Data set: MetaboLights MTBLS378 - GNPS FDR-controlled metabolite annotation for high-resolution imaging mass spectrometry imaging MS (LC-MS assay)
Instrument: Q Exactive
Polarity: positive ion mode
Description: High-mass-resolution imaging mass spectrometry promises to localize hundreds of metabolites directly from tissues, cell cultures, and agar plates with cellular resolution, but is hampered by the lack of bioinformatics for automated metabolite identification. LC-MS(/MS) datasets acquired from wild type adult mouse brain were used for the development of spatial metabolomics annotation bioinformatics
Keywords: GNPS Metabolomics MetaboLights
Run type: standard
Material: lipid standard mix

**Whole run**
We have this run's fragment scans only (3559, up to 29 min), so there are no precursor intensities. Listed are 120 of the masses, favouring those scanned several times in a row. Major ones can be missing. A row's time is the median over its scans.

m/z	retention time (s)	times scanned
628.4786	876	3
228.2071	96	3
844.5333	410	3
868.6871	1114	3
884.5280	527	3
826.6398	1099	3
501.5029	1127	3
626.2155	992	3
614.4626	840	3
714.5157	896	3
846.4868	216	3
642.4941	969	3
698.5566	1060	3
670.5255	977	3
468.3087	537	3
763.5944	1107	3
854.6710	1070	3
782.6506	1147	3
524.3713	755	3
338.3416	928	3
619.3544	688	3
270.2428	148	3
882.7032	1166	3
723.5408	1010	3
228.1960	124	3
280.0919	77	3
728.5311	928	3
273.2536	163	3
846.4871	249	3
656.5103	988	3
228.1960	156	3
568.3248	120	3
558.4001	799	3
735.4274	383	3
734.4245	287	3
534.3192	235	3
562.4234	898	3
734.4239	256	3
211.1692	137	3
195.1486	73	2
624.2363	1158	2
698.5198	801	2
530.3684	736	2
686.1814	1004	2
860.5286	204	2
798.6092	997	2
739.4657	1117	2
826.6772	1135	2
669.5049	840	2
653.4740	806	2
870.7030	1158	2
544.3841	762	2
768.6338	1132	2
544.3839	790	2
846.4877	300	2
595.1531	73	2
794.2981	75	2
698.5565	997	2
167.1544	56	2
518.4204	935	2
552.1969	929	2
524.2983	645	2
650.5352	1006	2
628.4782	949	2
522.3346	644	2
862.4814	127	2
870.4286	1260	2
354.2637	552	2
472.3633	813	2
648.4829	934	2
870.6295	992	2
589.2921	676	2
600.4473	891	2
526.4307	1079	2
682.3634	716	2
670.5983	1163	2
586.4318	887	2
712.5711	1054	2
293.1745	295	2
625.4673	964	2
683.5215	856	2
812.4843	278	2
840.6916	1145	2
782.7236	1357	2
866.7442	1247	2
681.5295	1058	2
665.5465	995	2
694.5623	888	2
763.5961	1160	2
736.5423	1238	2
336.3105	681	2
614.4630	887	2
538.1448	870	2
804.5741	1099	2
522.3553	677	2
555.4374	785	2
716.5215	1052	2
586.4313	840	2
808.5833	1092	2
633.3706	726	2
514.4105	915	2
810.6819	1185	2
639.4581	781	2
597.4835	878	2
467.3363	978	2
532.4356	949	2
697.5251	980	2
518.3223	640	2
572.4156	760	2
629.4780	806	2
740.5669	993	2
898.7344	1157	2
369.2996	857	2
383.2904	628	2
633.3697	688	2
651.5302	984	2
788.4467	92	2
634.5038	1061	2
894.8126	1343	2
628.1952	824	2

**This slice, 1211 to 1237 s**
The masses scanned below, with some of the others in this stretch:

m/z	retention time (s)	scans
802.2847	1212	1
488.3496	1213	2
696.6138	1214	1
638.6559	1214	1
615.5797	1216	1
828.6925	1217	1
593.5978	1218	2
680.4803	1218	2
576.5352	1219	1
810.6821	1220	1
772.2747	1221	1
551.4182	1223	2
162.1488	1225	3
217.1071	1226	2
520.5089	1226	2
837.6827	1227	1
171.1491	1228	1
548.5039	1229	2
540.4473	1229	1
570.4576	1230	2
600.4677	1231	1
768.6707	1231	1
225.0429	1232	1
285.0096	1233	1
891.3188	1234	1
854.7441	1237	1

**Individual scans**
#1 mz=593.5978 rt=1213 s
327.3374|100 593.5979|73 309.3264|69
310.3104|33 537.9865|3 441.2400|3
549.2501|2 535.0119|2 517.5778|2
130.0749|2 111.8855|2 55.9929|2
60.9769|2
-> Tentatively CCCCCCCCCCCCCCCCCC(=O)NCCNC(=O)CCCCCCCCCCCCCCCCC or a related isomer (C38H76N2O2, [M+H]+). (p = 0.67).
Annotated peaks:
593.5979 = C38H77N2O2+ precursor
327.3374 = C20H43N2O+
310.3104 = C20H40NO+
309.3264 = C20H41N2+

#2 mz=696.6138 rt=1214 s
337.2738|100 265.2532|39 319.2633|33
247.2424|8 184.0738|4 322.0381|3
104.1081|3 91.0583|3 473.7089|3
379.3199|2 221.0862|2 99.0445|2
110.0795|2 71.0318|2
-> Tentative composition C42H82NO6+. A better scan would help confirm this. (p = 0.79).
Annotated peaks:
337.2738 = C21H37O3+
319.2633 = C21H35O2+
265.2532 = C18H33O+
247.2424 = C18H31+

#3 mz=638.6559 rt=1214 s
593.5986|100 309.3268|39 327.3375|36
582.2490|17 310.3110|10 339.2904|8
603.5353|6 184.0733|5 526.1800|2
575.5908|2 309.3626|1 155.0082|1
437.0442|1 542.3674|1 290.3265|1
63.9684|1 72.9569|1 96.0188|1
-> Mass differences fit C2H7N to 593.5986. Tentative formulas, best first: C40H84N3O2+ 0.30. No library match.

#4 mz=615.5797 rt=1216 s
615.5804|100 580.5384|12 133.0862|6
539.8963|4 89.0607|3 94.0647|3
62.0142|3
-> Appears at about the same time as scan 1, and the two masses fit one molecule, C38H76N2O2, as [M+H]+ there and [M+Na]+ here. So this ion is probably C38H76N2NaO2+.

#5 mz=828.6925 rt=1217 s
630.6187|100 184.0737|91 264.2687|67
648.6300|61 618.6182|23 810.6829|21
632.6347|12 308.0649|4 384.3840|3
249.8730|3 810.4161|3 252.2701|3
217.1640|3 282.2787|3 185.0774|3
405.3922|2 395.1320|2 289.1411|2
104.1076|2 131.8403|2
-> [M+H]+ of HexCer 42:1;O3, C48H93NO9; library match, given at the level the spectrum supports.
Annotated peaks:
810.6829 = C48H92NO8+
648.6300 = C42H82NO3+
630.6187 = C42H80NO2+
618.6182 = C41H80NO2+
264.2687 = C18H34N+
252.2701 = C17H34N+

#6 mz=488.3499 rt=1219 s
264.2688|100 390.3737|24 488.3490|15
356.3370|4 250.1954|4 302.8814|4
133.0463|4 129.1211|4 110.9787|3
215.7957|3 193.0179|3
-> Tentatively the lipid CerP 26:1;O2 (C26H52NO6P, [M+H-H2O]+). (p = 0.51).
Annotated peaks:
488.3490 = C26H51NO5P+ precursor
390.3737 = C26H48NO+
264.2688 = C18H34N+

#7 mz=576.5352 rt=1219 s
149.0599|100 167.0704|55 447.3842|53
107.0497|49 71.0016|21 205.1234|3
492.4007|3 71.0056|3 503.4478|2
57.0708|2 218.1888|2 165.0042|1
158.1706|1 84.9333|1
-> Likely formula C37H66O3 ([M+NH4]+, ion C37H70NO3+). (p = 0.99). Class: Fatty Acyls.
Possible structures for C37H66O3 [M+NH4]+ (probability):
46% icosyl 3-(3,5-ditert-butyl-4-hydroxyphenyl)propanoate, CCCCCCCCCCCCCCCCCCCCOC(=O)CCc1cc(C(C)(C)C)c(O)c(C(C)(C)C)c1
5% CCCCCCCCCCC(CCCCCCCC)COC(=O)CCc1cc(C(C)(C)C)c(O)c(C(C)(C)C)c1
4% icosan-9-yl 3-(3,5-ditert-butyl-4-hydroxyphenyl)propanoate, CCCCCCCCCCCC(CCCCCCCC)OC(=O)CCc1cc(C(C)(C)C)c(O)c(C(C)(C)C)c1
45% not listed
Annotated peaks:
447.3842 = C29H51O3+
167.0704 = C9H11O3+
149.0599 = C9H9O2+
107.0497 = C7H7O+

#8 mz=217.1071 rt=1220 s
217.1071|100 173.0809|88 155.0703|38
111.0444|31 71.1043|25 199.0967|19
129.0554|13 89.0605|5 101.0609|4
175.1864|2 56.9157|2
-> Likely formula C10H16O5 ([M+H]+, ion C10H17O5+). A better scan would help confirm this. (p = 0.75).
Possible structures (probability):
23% Lactone G (AA-DEG), O=C1CCCCC(=O)OCCOCCO1 as [M+H]+
4% bis(2-hydroxyethyl) hexanedioate, O=C(CCCCC(=O)OCCO)OCCO as [M+H-H2O]+
73% not listed
Annotated peaks:
217.1071 = C10H17O5+ precursor
199.0967 = C10H15O4+
173.0809 = C8H13O4+
155.0703 = C8H11O3+
129.0554 = C6H9O3+
111.0444 = C6H7O2+
101.0609 = C5H9O2+
89.0605 = C4H9O2+

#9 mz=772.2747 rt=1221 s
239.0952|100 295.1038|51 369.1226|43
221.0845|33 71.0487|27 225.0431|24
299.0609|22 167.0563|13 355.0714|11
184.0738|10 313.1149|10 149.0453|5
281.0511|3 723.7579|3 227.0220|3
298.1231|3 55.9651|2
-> Likely siloxane background ion. (p = 0.95)

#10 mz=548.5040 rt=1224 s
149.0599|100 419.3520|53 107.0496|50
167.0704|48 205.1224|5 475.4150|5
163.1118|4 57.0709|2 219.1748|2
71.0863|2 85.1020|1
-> Likely Irganox 1076, CCCCCCCCCCCCCCCCCCOC(=O)CCc1cc(C(C)(C)C)c(O)c(C(C)(C)C)c1 or a close isomer (C35H62O3, [M+NH4]+). (p = 0.73). Class: Fatty Acyls.
Annotated peaks:
475.4150 = C31H55O3+
419.3520 = C27H47O3+
205.1224 = C13H17O2+
167.0704 = C9H11O3+
163.1118 = C11H15O+
149.0599 = C9H9O2+
107.0496 = C7H7O+

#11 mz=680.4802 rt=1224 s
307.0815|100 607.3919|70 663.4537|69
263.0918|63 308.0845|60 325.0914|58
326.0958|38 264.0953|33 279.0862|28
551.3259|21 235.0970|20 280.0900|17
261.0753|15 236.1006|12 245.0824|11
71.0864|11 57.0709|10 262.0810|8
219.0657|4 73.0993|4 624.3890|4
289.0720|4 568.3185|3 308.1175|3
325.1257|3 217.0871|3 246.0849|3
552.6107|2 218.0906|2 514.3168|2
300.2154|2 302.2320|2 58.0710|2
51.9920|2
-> Tentative composition C42H67NO4P+. A better scan would help confirm this. (p = 0.79).
Annotated peaks:
663.4537 = C42H64O4P+
607.3919 = C38H56O4P+
326.0958 = C18H17NO3P+
245.0824 = C10H16NO4P+•
71.0864 = C5H11+
57.0709 = C4H9+

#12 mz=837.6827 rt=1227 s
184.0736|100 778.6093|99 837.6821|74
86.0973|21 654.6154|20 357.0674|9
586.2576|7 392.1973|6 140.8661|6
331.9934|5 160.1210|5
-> Mass differences fit C3H9N to 778.6093. Fragments with one fitting formula: 86.0973 C5H12N+. No confident formula. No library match.

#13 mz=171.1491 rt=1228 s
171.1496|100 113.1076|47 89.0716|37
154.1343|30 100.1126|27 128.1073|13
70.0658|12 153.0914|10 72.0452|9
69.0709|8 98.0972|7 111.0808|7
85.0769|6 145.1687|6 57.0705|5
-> Likely formula C9H18N2O ([M+H]+, ion C9H19N2O+). (p = 0.85).
Annotated peaks:
171.1496 = C9H19N2O+ precursor
128.1073 = C7H14NO+
113.1076 = C6H13N2+
111.0808 = C7H11O+
100.1126 = C6H14N+
98.0972 = C6H12N+
89.0716 = C3H9N2O+
85.0769 = C4H9N2+
72.0452 = C3H6NO+
70.0658 = C4H8N+
69.0709 = C5H9+
57.0705 = C4H9+

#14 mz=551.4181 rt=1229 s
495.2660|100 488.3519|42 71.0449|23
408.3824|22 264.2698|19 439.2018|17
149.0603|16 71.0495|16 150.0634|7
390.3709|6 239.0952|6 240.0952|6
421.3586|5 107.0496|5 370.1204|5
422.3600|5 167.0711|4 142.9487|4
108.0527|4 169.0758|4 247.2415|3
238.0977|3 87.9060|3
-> Tentative composition C28H60N2O6P+.

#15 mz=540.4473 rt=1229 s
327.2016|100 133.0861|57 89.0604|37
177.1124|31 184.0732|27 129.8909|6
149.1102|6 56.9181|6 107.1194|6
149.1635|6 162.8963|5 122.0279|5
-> Tentatively CCCCCCCCCCCCCCOCCOCCOCCOCCOCCOCCOCCO or a related isomer (C28H58O8, [M+NH4]+). (p = 0.57). Class: Organooxygen compounds.
Annotated peaks:
327.2016 = C14H31O8+

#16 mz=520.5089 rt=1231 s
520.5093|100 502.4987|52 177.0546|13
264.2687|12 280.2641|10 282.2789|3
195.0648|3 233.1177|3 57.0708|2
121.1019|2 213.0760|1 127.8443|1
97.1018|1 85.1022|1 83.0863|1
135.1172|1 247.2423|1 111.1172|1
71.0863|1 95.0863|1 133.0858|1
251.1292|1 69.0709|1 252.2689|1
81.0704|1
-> The ion is C34H66NO2+. (p = 1.00).
Annotated peaks:
520.5093 = C34H66NO2+ precursor
502.4987 = C34H64NO+
282.2789 = C18H36NO+
280.2641 = C18H34NO+
264.2687 = C18H34N+

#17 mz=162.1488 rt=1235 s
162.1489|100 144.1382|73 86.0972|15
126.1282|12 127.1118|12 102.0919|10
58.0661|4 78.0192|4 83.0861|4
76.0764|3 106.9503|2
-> The ion is C8H20NO2+. (p = 0.99).
Annotated peaks:
162.1489 = C8H20NO2+ precursor
144.1382 = C8H18NO+
127.1118 = C8H15O+
126.1282 = C8H16N+
102.0919 = C5H12NO+
86.0972 = C5H12N+
83.0861 = C6H11+
76.0764 = C3H10NO+
58.0661 = C3H8N+

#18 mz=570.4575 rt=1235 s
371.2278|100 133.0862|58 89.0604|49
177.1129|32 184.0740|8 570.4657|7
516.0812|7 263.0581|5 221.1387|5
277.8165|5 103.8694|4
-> Likely formula C29H60O9 ([M+NH4]+, ion C29H64NO9+). (p = 0.92).
Possible structures for C29H60O9 [M+NH4]+ (probability):
23% CCCCCCCCCCCC(C)OCCOCCOCCOCCOCCOCCOCCOCCO
6% CCCCCCCCCCCCCOCCOCCOCCOCCOCCOCCOCCOCCO
3% CCCCCCC(CCCCCC)OCCOCCOCCOCCOCCOCCOCCOCCO (in silico)
68% not listed
Annotated peaks:
570.4657 = C29H64NO9+ precursor
371.2278 = C16H35O9+
221.1387 = C10H21O5+
177.1129 = C8H17O4+
133.0862 = C6H13O3+
89.0604 = C4H9O2+

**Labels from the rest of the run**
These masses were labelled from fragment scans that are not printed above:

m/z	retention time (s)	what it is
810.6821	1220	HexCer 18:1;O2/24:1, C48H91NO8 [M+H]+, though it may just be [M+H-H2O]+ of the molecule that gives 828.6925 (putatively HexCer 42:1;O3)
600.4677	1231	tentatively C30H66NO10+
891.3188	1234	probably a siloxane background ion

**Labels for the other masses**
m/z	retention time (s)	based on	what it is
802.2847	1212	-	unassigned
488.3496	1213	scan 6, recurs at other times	tentatively CerP 26:1;O2, C26H52NO6P [M+H-H2O]+, often an added standard (perhaps background, or a peak's tail)
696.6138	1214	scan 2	tentatively C42H82NO6+
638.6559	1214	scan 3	unassigned
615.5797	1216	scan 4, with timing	probably [M+Na]+ of the molecule that gives 593.5978 (C38H76N2O2), usually a lab contaminant
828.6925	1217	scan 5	putatively HexCer 42:1;O3, C48H93NO9 [M+H]+
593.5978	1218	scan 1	tentatively CCCCCCCCCCCCCCCCCC(=O)NCCNC(=O)CCCCCCCCCCCCCCCCC or an isomer, C38H76N2O2 [M+H]+, usually a lab contaminant
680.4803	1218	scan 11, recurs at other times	tentatively C42H67NO4P+ (perhaps background, or a peak's tail)
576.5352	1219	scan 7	probably C37H66O3 [M+NH4]+
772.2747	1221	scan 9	probably a siloxane background ion
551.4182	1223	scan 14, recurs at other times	tentatively C28H60N2O6P+ (perhaps background, or a peak's tail)
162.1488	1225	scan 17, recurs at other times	C8H20NO2+ (perhaps background, or a peak's tail)
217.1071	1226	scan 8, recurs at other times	probably C10H16O5 [M+H]+ (perhaps background, or a peak's tail)
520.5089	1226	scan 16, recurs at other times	C34H66NO2+ (perhaps background, or a peak's tail)
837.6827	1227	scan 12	unassigned
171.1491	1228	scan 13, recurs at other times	probably C9H18N2O [M+H]+ (perhaps background, or a peak's tail)
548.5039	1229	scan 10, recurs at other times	likely Irganox 1076 or an isomer, C35H62O3 [M+NH4]+, usually a lab contaminant (perhaps background, or a peak's tail)
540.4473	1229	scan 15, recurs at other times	tentatively CCCCCCCCCCCCCCOCCOCCOCCOCCOCCOCCOCCO or an isomer, C28H58O8 [M+NH4]+, usually a lab contaminant (perhaps background, or a peak's tail)
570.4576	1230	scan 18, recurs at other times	probably C29H60O9 [M+NH4]+ (perhaps background, or a peak's tail)
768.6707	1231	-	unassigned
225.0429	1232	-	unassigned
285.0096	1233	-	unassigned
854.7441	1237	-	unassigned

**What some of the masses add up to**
- At 1218 s, 2 masses probably come from one molecule, tentatively CCCCCCCCCCCCCCCCCC(=O)NCCNC(=O)CCCCCCCCCCCCCCCCC or an isomer (C38H76N2O2), usually a lab contaminant: 593.5978 [M+H]+ and 615.5797 [M+Na]+.